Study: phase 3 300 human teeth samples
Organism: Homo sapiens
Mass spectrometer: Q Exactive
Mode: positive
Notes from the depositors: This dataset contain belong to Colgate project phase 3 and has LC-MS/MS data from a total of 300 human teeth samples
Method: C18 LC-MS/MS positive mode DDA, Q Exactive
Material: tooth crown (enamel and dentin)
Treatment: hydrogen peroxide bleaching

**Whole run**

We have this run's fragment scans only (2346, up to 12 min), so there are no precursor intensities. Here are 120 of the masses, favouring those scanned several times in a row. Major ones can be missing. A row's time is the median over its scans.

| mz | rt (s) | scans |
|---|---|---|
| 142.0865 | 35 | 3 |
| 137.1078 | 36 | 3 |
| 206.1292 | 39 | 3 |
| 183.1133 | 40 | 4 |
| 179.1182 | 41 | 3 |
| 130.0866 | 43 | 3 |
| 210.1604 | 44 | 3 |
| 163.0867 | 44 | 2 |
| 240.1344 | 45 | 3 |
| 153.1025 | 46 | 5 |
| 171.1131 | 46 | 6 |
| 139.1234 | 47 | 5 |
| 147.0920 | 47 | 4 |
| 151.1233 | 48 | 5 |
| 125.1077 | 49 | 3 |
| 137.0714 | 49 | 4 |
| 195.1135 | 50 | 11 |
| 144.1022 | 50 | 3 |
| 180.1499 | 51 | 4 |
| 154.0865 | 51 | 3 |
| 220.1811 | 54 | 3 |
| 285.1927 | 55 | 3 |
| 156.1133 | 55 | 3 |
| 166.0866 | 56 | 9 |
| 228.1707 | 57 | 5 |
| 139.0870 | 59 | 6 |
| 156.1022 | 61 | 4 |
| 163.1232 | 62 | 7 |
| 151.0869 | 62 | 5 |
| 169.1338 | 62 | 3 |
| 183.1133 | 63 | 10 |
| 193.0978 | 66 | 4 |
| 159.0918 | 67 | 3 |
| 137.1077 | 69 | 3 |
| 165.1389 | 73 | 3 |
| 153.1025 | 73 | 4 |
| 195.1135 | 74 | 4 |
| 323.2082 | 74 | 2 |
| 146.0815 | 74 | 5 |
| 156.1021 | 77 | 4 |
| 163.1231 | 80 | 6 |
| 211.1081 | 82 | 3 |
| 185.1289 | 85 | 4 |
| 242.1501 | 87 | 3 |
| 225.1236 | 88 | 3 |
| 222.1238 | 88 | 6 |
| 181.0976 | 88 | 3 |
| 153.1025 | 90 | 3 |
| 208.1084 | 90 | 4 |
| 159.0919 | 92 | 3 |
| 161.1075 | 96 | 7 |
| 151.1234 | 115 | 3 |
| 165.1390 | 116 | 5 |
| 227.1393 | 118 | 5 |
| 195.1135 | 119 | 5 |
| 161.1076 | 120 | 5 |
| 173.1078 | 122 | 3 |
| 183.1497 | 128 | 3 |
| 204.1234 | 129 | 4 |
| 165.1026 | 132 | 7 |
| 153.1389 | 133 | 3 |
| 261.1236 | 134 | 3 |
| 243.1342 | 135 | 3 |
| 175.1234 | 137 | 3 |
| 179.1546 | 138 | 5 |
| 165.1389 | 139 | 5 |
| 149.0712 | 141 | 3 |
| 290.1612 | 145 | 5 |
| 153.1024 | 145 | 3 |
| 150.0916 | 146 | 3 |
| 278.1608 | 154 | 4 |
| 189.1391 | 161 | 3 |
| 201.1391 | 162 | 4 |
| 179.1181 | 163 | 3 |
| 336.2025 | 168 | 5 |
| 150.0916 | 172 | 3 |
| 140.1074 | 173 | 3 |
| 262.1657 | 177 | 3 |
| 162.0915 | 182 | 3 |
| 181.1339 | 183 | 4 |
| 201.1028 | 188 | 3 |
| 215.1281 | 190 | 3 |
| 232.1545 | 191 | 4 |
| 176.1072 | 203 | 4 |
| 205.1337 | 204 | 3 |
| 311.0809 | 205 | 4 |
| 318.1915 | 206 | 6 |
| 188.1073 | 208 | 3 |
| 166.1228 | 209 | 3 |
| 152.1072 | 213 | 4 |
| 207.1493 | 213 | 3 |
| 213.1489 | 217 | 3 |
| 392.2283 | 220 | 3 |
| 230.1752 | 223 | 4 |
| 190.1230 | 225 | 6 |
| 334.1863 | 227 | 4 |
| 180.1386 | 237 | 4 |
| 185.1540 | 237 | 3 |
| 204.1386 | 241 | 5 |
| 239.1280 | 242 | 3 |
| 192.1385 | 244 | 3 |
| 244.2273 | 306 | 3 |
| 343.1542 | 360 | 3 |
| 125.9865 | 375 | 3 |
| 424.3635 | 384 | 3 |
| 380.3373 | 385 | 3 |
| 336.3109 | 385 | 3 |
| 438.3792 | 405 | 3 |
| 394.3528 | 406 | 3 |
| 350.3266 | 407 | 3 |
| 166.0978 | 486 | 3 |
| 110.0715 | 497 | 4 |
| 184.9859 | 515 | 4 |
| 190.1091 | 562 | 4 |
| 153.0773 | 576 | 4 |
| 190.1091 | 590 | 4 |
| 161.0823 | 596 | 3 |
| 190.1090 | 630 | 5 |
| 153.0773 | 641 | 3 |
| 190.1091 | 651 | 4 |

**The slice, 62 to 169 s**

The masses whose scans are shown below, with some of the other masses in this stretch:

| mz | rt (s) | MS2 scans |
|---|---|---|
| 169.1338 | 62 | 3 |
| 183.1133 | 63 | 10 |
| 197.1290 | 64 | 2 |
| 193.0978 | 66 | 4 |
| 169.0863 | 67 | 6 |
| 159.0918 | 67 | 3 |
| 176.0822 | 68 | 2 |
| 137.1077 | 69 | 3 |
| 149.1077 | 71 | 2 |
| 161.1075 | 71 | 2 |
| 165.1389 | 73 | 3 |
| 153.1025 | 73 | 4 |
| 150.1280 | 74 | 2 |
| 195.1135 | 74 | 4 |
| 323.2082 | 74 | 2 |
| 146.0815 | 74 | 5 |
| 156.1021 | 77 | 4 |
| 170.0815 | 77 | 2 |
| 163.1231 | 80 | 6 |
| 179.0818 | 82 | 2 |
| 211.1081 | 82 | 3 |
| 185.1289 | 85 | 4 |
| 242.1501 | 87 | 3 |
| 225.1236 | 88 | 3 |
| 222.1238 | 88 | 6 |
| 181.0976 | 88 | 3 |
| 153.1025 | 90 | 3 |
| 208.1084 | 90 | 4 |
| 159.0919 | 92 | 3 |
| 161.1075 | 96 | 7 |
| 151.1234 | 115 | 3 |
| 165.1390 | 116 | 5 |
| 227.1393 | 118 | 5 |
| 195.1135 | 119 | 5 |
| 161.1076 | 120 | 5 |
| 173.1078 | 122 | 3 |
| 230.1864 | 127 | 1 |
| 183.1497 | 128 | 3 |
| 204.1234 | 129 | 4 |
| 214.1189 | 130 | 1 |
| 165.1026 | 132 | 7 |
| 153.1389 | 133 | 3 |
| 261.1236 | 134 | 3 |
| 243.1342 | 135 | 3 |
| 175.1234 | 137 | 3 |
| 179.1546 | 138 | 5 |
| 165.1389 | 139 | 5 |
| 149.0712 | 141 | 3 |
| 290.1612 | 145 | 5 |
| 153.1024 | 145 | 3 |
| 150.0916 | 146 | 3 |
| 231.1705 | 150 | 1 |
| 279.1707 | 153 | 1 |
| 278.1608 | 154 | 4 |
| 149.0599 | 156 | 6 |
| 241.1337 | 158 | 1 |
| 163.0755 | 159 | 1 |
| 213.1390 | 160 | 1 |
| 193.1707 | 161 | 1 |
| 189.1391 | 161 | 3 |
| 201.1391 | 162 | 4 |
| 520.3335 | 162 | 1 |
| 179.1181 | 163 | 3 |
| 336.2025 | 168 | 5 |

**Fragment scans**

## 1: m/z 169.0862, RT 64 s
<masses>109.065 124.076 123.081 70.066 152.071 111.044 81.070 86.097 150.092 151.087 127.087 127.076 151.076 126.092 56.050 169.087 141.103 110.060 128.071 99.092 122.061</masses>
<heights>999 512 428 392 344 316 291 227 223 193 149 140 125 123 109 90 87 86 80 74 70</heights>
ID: Mass differences fit H2O to 151.076, C2H2O to 127.076, CH2O2 to 123.081, C2H4O2 to 109.065. Small ions: 151.076 C9H11O2+, 128.071 C6H10NO2+, 127.087 C6H11N2O+, 127.076 C7H11O2+, 124.076 C7H10NO+, 123.081 C8H11O+, 122.061 C7H8NO+, 111.044 C6H7O2+, 110.060 C6H8NO+, 109.065 C7H9O+, 99.092 C5H11N2+, 81.070 C6H9+.

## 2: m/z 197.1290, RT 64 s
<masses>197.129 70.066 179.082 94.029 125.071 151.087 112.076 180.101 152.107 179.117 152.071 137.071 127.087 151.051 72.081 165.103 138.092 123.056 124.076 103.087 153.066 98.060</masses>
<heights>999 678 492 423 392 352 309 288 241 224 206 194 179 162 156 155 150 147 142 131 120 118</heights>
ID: Ion C10H17N2O2+, likely [M+H]+ of C10H16N2O2; structure open. (p = 0.79).
Assigned peaks: 70.066 C4H8N+ loss of C6H9NO2 | 72.081 C4H10N+ loss of C6H7NO2 | 94.029 C5H4NO+ loss of C5H13NO | 98.060 C5H8NO+ loss of C5H9NO | 103.087 C4H11N2O+ loss of C6H6O | 112.076 C6H10NO+ loss of C4H7NO | 123.056 C6H7N2O+ loss of C4H10O | 124.076 C7H10NO+ loss of C3H7NO | 125.071 C6H9N2O+ loss of C4H8O | 127.087 C6H11N2O+ loss of C4H6O | 137.071 C7H9N2O+ loss of C3H8O | 138.092 C8H12NO+ loss of C2H5NO | 151.087 C8H11N2O+ loss of C2H6O | 152.071 C8H10NO2+ loss of C2H7N | 152.107 C9H14NO+ loss of CH3NO | 153.066 C7H9N2O2+ loss of C3H8 | 165.103 C9H13N2O+ loss of CH4O | 179.117 C10H15N2O+ loss of H2O | 197.129 C10H17N2O2+ (precursor)
Ranked candidates for C10H16N2O2 [M+H]+: 0.12 1-acetyl-N-cyclopropylpyrrolidine-2-carboxamide, CC(=O)N1CCCC1C(=O)NC1CC1 | 0.88 other

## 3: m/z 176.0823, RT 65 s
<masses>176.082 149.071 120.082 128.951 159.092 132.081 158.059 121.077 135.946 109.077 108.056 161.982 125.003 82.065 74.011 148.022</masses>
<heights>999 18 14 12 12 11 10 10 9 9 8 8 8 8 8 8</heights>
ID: Ion formula probably C9H10N3O+. A better scan would help confirm this.

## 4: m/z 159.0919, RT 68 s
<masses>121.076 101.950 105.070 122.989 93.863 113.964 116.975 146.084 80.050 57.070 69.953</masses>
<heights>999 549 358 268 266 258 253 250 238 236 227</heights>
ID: Ion formula probably C10H11N2+.

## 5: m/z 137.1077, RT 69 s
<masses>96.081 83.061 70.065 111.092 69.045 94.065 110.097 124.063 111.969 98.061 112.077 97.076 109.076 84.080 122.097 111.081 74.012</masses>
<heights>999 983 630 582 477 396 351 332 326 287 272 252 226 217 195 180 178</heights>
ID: Ion formula probably C8H13N2+. (p = 0.77).
Assigned peaks: 69.045 C3H5N2+ loss of C5H8 | 70.065 C4H8N+ loss of C4H5N | 83.061 C4H7N2+ loss of C4H6 | 84.080 C5H10N+ loss of C3H3N | 94.065 C6H8N+ loss of C2H5N | 96.081 C6H10N+ loss of C2H3N | 97.076 C5H9N2+ loss of C3H4 | 109.076 C6H9N2+ loss of C2H4 | 110.097 C7H12N+ loss of HCN | 111.092 C6H11N2+ loss of C2H2

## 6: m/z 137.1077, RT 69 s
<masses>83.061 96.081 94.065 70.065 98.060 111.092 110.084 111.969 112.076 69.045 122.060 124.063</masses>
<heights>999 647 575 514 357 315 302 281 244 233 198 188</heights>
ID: Ion formula probably C8H13N2+. (p = 0.77).
Assigned peaks: 69.045 C3H5N2+ loss of C5H8 | 70.065 C4H8N+ loss of C4H5N | 83.061 C4H7N2+ loss of C4H6 | 94.065 C6H8N+ loss of C2H5N | 96.081 C6H10N+ loss of C2H3N | 111.092 C6H11N2+ loss of C2H2

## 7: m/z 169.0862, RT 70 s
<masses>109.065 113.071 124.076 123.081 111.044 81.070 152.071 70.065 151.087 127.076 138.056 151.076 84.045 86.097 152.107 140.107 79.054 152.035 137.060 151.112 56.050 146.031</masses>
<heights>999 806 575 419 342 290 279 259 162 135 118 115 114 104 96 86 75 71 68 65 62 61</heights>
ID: Mass differences fit H2O to 151.076, C2H2O to 127.076, CH2O2 to 123.081, C2H4O2 to 109.065. Small ions: 151.076 C9H11O2+, 137.060 C8H9O2+, 127.076 C7H11O2+, 124.076 C7H10NO+, 123.081 C8H11O+, 113.071 C5H9N2O+, 111.044 C6H7O2+, 109.065 C7H9O+, 81.070 C6H9+, 79.054 C6H7+.

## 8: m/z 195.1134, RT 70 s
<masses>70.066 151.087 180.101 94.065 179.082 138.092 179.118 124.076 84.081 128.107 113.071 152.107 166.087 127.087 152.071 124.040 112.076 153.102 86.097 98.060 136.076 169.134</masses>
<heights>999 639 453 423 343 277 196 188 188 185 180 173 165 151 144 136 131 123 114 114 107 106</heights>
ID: Ion C10H15N2O2+, likely [M+H]+ of C10H14N2O2; structure open. A better scan would help confirm this. (p = 0.75).
Assigned peaks: 70.066 C4H8N+ loss of C6H7NO2 | 84.081 C5H10N+ loss of C5H5NO2 | 86.097 C5H12N+ loss of C5H3NO2 | 94.065 C6H8N+ loss of C4H7NO2 | 98.060 C5H8NO+ loss of C5H7NO | 112.076 C6H10NO+ loss of C4H5NO | 113.071 C5H9N2O+ loss of C5H6O | 124.040 C6H6NO2+ loss of C4H9N | 124.076 C7H10NO+ loss of C3H5NO | 127.087 C6H11N2O+ loss of C4H4O | 128.107 C7H14NO+ loss of C3HNO | 136.076 C8H10NO+ loss of C2H5NO | 138.092 C8H12NO+ loss of C2H3NO | 151.087 C8H11N2O+ loss of C2H4O | 152.071 C8H10NO2+ loss of C2H5N | 152.107 C9H14NO+ loss of HNCO | 153.102 C8H13N2O+ loss of C2H2O | 166.087 C9H12NO2+ loss of CH3N | 179.082 C9H11N2O2+ loss of CH4
Ranked candidates for C10H14N2O2 [M+H]+: 0.08 Laccarin, CC(O)=C1C(O)=NC2C1=NCCC2C | 0.07 O=C1C2CCCN2C(=O)C2CCCN12 | 0.85 other

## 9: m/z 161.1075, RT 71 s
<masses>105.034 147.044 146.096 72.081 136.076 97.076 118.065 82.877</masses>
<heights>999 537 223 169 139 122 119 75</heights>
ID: Ion formula probably C10H13N2+. Much of the strong signal is not assigned to this ion.

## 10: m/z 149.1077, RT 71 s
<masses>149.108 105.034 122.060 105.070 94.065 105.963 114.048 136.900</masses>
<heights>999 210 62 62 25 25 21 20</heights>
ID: Ion formula probably C9H13N2+. A better scan would help confirm this.

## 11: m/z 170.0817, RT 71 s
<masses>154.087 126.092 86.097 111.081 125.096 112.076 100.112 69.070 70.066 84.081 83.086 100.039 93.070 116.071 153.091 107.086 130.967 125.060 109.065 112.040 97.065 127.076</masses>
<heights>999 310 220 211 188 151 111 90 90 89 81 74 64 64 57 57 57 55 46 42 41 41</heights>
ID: Ion formula C8H12NO3+; adduct and structure open.

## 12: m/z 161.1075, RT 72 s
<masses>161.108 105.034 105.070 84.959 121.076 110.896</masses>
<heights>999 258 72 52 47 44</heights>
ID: Ion formula probably C10H13N2+.

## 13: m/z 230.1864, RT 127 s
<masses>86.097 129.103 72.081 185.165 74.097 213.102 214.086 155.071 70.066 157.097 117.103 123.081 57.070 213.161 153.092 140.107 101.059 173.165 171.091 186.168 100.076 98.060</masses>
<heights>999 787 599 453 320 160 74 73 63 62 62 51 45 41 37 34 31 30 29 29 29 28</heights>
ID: Ion C11H24N3O2+, likely [M+H]+ of C11H23N3O2; structure open. (p = 0.95). Class: Carboxylic acids and derivatives.
Assigned peaks: 57.070 C4H9+ loss of C7H15N3O2 | 70.066 C4H8N+ loss of C7H16N2O2 | 72.081 C4H10N+ loss of C7H14N2O2 | 74.097 C4H12N+ loss of C7H12N2O2 | 86.097 C5H12N+ loss of C6H12N2O2 | 117.103 C5H13N2O+ loss of C6H11NO | 123.081 C8H11O+ | 129.103 C6H13N2O+ loss of C5H11NO | 157.097 C7H13N2O2+ loss of C4H11N | 185.165 C10H21N2O+ loss of CH3NO | 213.161 C11H21N2O2+ loss of NH3

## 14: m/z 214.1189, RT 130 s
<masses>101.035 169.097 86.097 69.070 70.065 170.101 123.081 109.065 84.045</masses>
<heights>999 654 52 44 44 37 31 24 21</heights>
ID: Ion C9H16N3O3+, likely [M+H]+ of C9H15N3O3; structure open. (p = 0.92). Class: Carboxylic acids and derivatives.
Assigned peaks: 69.070 C5H9+ loss of C4H7N3O3 | 70.065 C4H8N+ loss of C5H8N2O3 | 86.097 C5H12N+ loss of C4H4N2O3 | 101.035 C3H5N2O2+ loss of C6H11NO | 169.097 C8H13N2O2+ loss of CH3NO

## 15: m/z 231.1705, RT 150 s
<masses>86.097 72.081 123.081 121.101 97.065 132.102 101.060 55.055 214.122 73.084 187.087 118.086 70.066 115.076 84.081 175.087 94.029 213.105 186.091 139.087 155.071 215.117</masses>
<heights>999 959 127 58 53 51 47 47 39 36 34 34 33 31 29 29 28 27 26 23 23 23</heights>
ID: Tentative: ValylIsoleucine (C11H22N2O3, [M+H]+), CCC(C)C(NC(=O)C(N)C(C)C)C(=O)O, or a close isomer.
Assigned peaks: 55.055 C4H7+ loss of C7H16N2O3 | 70.066 C4H8N+ loss of C7H15NO3 | 72.081 C4H10N+ loss of C7H13NO3 | 84.081 C5H10N+ loss of C6H13NO3 | 86.097 C5H12N+ loss of C6H11NO3 | 132.102 C6H14NO2+ loss of C5H9NO

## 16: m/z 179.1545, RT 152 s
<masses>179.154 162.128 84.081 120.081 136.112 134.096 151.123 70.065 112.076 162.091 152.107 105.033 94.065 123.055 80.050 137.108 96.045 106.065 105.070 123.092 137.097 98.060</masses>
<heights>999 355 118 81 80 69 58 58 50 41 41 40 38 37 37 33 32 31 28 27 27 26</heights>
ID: Ion C11H19N2+, likely [M+H]+ of C11H18N2; structure open. (p = 0.83).
Assigned peaks: 70.065 C4H8N+ loss of C7H11N | 80.050 C5H6N+ loss of C6H13N | 84.081 C5H10N+ loss of C6H9N | 94.065 C6H8N+ loss of C5H11N | 105.070 C8H9+ loss of C3H10N2 | 106.065 C7H8N+ loss of C4H11N | 120.081 C8H10N+ loss of C3H9N | 123.092 C7H11N2+ loss of C4H8 | 134.096 C9H12N+ loss of C2H7N | 136.112 C9H14N+ loss of C2H5N | 137.108 C8H13N2+ loss of C3H6 | 151.123 C9H15N2+ loss of C2H4 | 162.128 C11H16N+ loss of NH3 | 179.154 C11H19N2+ (precursor)

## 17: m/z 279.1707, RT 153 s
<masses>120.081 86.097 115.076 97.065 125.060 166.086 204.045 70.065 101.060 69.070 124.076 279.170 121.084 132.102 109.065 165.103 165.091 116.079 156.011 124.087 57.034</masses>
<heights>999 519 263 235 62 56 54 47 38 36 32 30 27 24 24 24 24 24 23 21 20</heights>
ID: Ion C15H23N2O3+, likely [M+H]+ of C15H22N2O3; structure open. (p = 0.95). Class: Carboxylic acids and derivatives.
Assigned peaks: 70.065 C4H8N+ | 86.097 C5H12N+ loss of C10H11NO3 | 97.065 C6H9O+ loss of C9H14N2O2 | 115.076 C6H11O2+ loss of C9H12N2O | 120.081 C8H10N+ loss of C7H13NO3 | 125.060 C7H9O2+ loss of C8H14N2O | 166.086 C9H12NO2+ loss of C6H11NO | 279.170 C15H23N2O3+ (precursor)

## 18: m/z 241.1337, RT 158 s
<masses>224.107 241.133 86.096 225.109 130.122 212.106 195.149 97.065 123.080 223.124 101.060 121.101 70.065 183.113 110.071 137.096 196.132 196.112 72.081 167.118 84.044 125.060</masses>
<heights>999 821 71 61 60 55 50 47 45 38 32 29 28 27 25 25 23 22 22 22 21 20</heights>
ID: Ion formula C15H17N2O+; adduct and structure open. (p = 1.00).
Assigned peaks: 86.096 C5H12N+ loss of C10H5NO | 97.065 C6H9O+ loss of C9H8N2 | 123.080 C8H11O+ loss of C7H6N2 | 224.107 C15H14NO+ loss of NH3 | 241.133 C15H17N2O+ (precursor)

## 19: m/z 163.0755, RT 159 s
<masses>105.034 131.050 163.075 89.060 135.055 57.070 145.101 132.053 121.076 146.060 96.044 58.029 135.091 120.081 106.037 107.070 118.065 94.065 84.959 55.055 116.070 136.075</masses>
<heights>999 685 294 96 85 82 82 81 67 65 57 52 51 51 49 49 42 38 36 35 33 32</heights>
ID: Ion C10H11O2+, likely [M+H]+ of C10H10O2; structure open. A better scan would help confirm this. (p = 0.77).
Assigned peaks: 105.034 C7H5O+ loss of C3H6O | 131.050 C9H7O+ loss of CH4O | 163.075 C10H11O2+ (precursor)
Ranked candidates for C10H10O2 [M+H]+: 0.12 2-Methoxy-4-allylidene-2,5-cyclohexadiene-1-one, C=CC=C1C=CC(=O)C(OC)=C1 | 0.03 (5-ethenyl-6-methoxycyclohexa-2,4-dien-1-ylidene)methanone, C=CC1=CC=CC(=C=O)C1OC | 0.85 other

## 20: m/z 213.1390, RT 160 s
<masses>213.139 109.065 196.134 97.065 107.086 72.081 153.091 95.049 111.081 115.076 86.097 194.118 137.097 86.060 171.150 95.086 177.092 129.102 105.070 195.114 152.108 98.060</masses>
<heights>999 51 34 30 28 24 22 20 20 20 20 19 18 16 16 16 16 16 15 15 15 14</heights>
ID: Ion formula C14H17N2+; adduct and structure open. A better scan would help confirm this.

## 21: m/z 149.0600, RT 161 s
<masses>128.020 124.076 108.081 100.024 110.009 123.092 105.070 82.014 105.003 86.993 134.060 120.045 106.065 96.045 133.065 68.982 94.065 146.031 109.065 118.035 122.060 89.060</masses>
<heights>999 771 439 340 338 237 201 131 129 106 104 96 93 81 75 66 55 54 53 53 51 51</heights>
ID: Ion formula C9H9O2+; adduct and structure open. A better scan would help confirm this. Much of the strong signal is not assigned to this ion.

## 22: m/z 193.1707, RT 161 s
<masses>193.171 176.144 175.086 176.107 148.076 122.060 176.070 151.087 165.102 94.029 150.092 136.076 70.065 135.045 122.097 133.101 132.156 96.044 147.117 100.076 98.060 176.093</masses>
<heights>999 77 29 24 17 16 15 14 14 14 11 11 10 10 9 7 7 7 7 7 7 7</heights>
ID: Mass differences fit NH3 to 176.144. Small ions: 147.117 C11H15+, 133.101 C10H13+, 122.097 C8H12N+, 70.065 C4H8N+.

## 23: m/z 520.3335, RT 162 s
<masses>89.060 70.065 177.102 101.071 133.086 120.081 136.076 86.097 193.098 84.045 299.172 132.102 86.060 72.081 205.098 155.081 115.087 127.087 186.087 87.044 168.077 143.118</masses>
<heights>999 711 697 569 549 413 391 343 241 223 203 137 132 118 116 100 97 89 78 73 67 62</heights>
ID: Ion formula probably C22H50NO12+. (p = 0.79).
Assigned peaks: 87.044 C4H7O2+ | 89.060 C4H9O2+ | 133.086 C6H13O3+

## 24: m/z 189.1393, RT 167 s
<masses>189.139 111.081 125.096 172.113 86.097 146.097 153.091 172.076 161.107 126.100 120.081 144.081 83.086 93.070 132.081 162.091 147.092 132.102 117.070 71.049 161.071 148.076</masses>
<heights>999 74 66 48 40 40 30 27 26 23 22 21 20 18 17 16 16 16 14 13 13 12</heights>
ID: Ion formula probably C12H17N2+. A better scan would help confirm this.

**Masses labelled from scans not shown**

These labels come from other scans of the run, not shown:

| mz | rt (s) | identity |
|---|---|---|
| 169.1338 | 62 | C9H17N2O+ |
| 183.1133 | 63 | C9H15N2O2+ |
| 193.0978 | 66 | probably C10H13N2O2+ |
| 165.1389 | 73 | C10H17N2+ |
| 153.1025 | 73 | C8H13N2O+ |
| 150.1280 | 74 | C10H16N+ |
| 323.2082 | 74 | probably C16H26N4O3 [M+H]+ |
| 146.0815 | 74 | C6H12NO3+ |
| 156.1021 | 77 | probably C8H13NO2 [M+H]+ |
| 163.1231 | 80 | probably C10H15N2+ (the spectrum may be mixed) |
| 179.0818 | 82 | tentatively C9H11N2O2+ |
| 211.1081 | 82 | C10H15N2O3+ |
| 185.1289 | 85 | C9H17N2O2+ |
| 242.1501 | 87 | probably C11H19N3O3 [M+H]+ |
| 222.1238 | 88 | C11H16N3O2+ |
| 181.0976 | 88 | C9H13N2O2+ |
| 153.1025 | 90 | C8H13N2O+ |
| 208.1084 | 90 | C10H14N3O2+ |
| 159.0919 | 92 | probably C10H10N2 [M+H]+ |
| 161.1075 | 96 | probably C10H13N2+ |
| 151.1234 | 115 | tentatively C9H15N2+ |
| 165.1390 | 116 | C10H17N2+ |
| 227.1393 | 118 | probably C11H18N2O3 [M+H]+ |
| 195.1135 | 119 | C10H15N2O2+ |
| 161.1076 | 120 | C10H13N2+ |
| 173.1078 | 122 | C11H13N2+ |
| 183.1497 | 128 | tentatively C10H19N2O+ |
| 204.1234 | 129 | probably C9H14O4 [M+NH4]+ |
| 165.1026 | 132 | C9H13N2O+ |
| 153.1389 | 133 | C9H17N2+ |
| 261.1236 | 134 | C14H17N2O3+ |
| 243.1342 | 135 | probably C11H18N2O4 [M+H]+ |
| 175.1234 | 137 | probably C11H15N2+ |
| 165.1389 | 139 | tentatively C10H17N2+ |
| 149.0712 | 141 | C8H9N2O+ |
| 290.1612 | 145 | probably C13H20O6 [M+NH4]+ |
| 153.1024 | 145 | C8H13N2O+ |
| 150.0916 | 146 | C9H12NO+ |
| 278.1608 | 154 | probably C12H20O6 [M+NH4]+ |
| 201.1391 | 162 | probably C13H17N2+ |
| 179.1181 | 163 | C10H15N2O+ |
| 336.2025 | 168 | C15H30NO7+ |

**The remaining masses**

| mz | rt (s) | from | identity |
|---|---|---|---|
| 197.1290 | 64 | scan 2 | probably C10H16N2O2 [M+H]+ |
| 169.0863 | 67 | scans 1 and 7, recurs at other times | no label (perhaps background, or a peak's tail) |
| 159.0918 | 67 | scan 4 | tentatively C10H11N2+ |
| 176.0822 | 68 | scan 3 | tentatively C9H10N3O+ |
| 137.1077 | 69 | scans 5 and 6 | tentatively C8H13N2+ |
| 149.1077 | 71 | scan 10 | tentatively C9H13N2+ |
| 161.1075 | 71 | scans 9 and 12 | tentatively C10H13N2+ (the spectrum may be mixed) |
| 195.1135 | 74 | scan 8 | probably C10H14N2O2 [M+H]+ |
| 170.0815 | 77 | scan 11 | probably C8H12NO3+ |
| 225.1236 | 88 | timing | probably [M+H-NH3]+ of the molecule that gives 242.1501 (C11H19N3O3) |
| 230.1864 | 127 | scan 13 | probably C11H23N3O2 [M+H]+ |
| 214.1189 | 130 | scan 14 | probably C9H15N3O3 [M+H]+ |
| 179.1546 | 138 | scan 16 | probably C11H18N2 [M+H]+ |
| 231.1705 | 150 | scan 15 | tentatively ValylIsoleucine or an isomer, C11H22N2O3 [M+H]+ |
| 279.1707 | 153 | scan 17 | probably C15H22N2O3 [M+H]+ |
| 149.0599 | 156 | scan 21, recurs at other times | probably C9H9O2+ (the spectrum may be mixed) (perhaps background, or a peak's tail) |
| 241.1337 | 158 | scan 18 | C15H17N2O+ |
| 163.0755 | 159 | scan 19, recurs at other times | probably C10H10O2 [M+H]+ (perhaps background, or a peak's tail) |
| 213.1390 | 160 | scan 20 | probably C14H17N2+ |
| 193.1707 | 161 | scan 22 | no label |
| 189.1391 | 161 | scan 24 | tentatively C12H17N2+ |
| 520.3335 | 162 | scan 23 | tentatively C22H50NO12+ |

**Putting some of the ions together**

- At 87 s, 2 masses probably come from one molecule, C11H19N3O3: 242.1501 [M+H]+ and 225.1236 [M+H-NH3]+.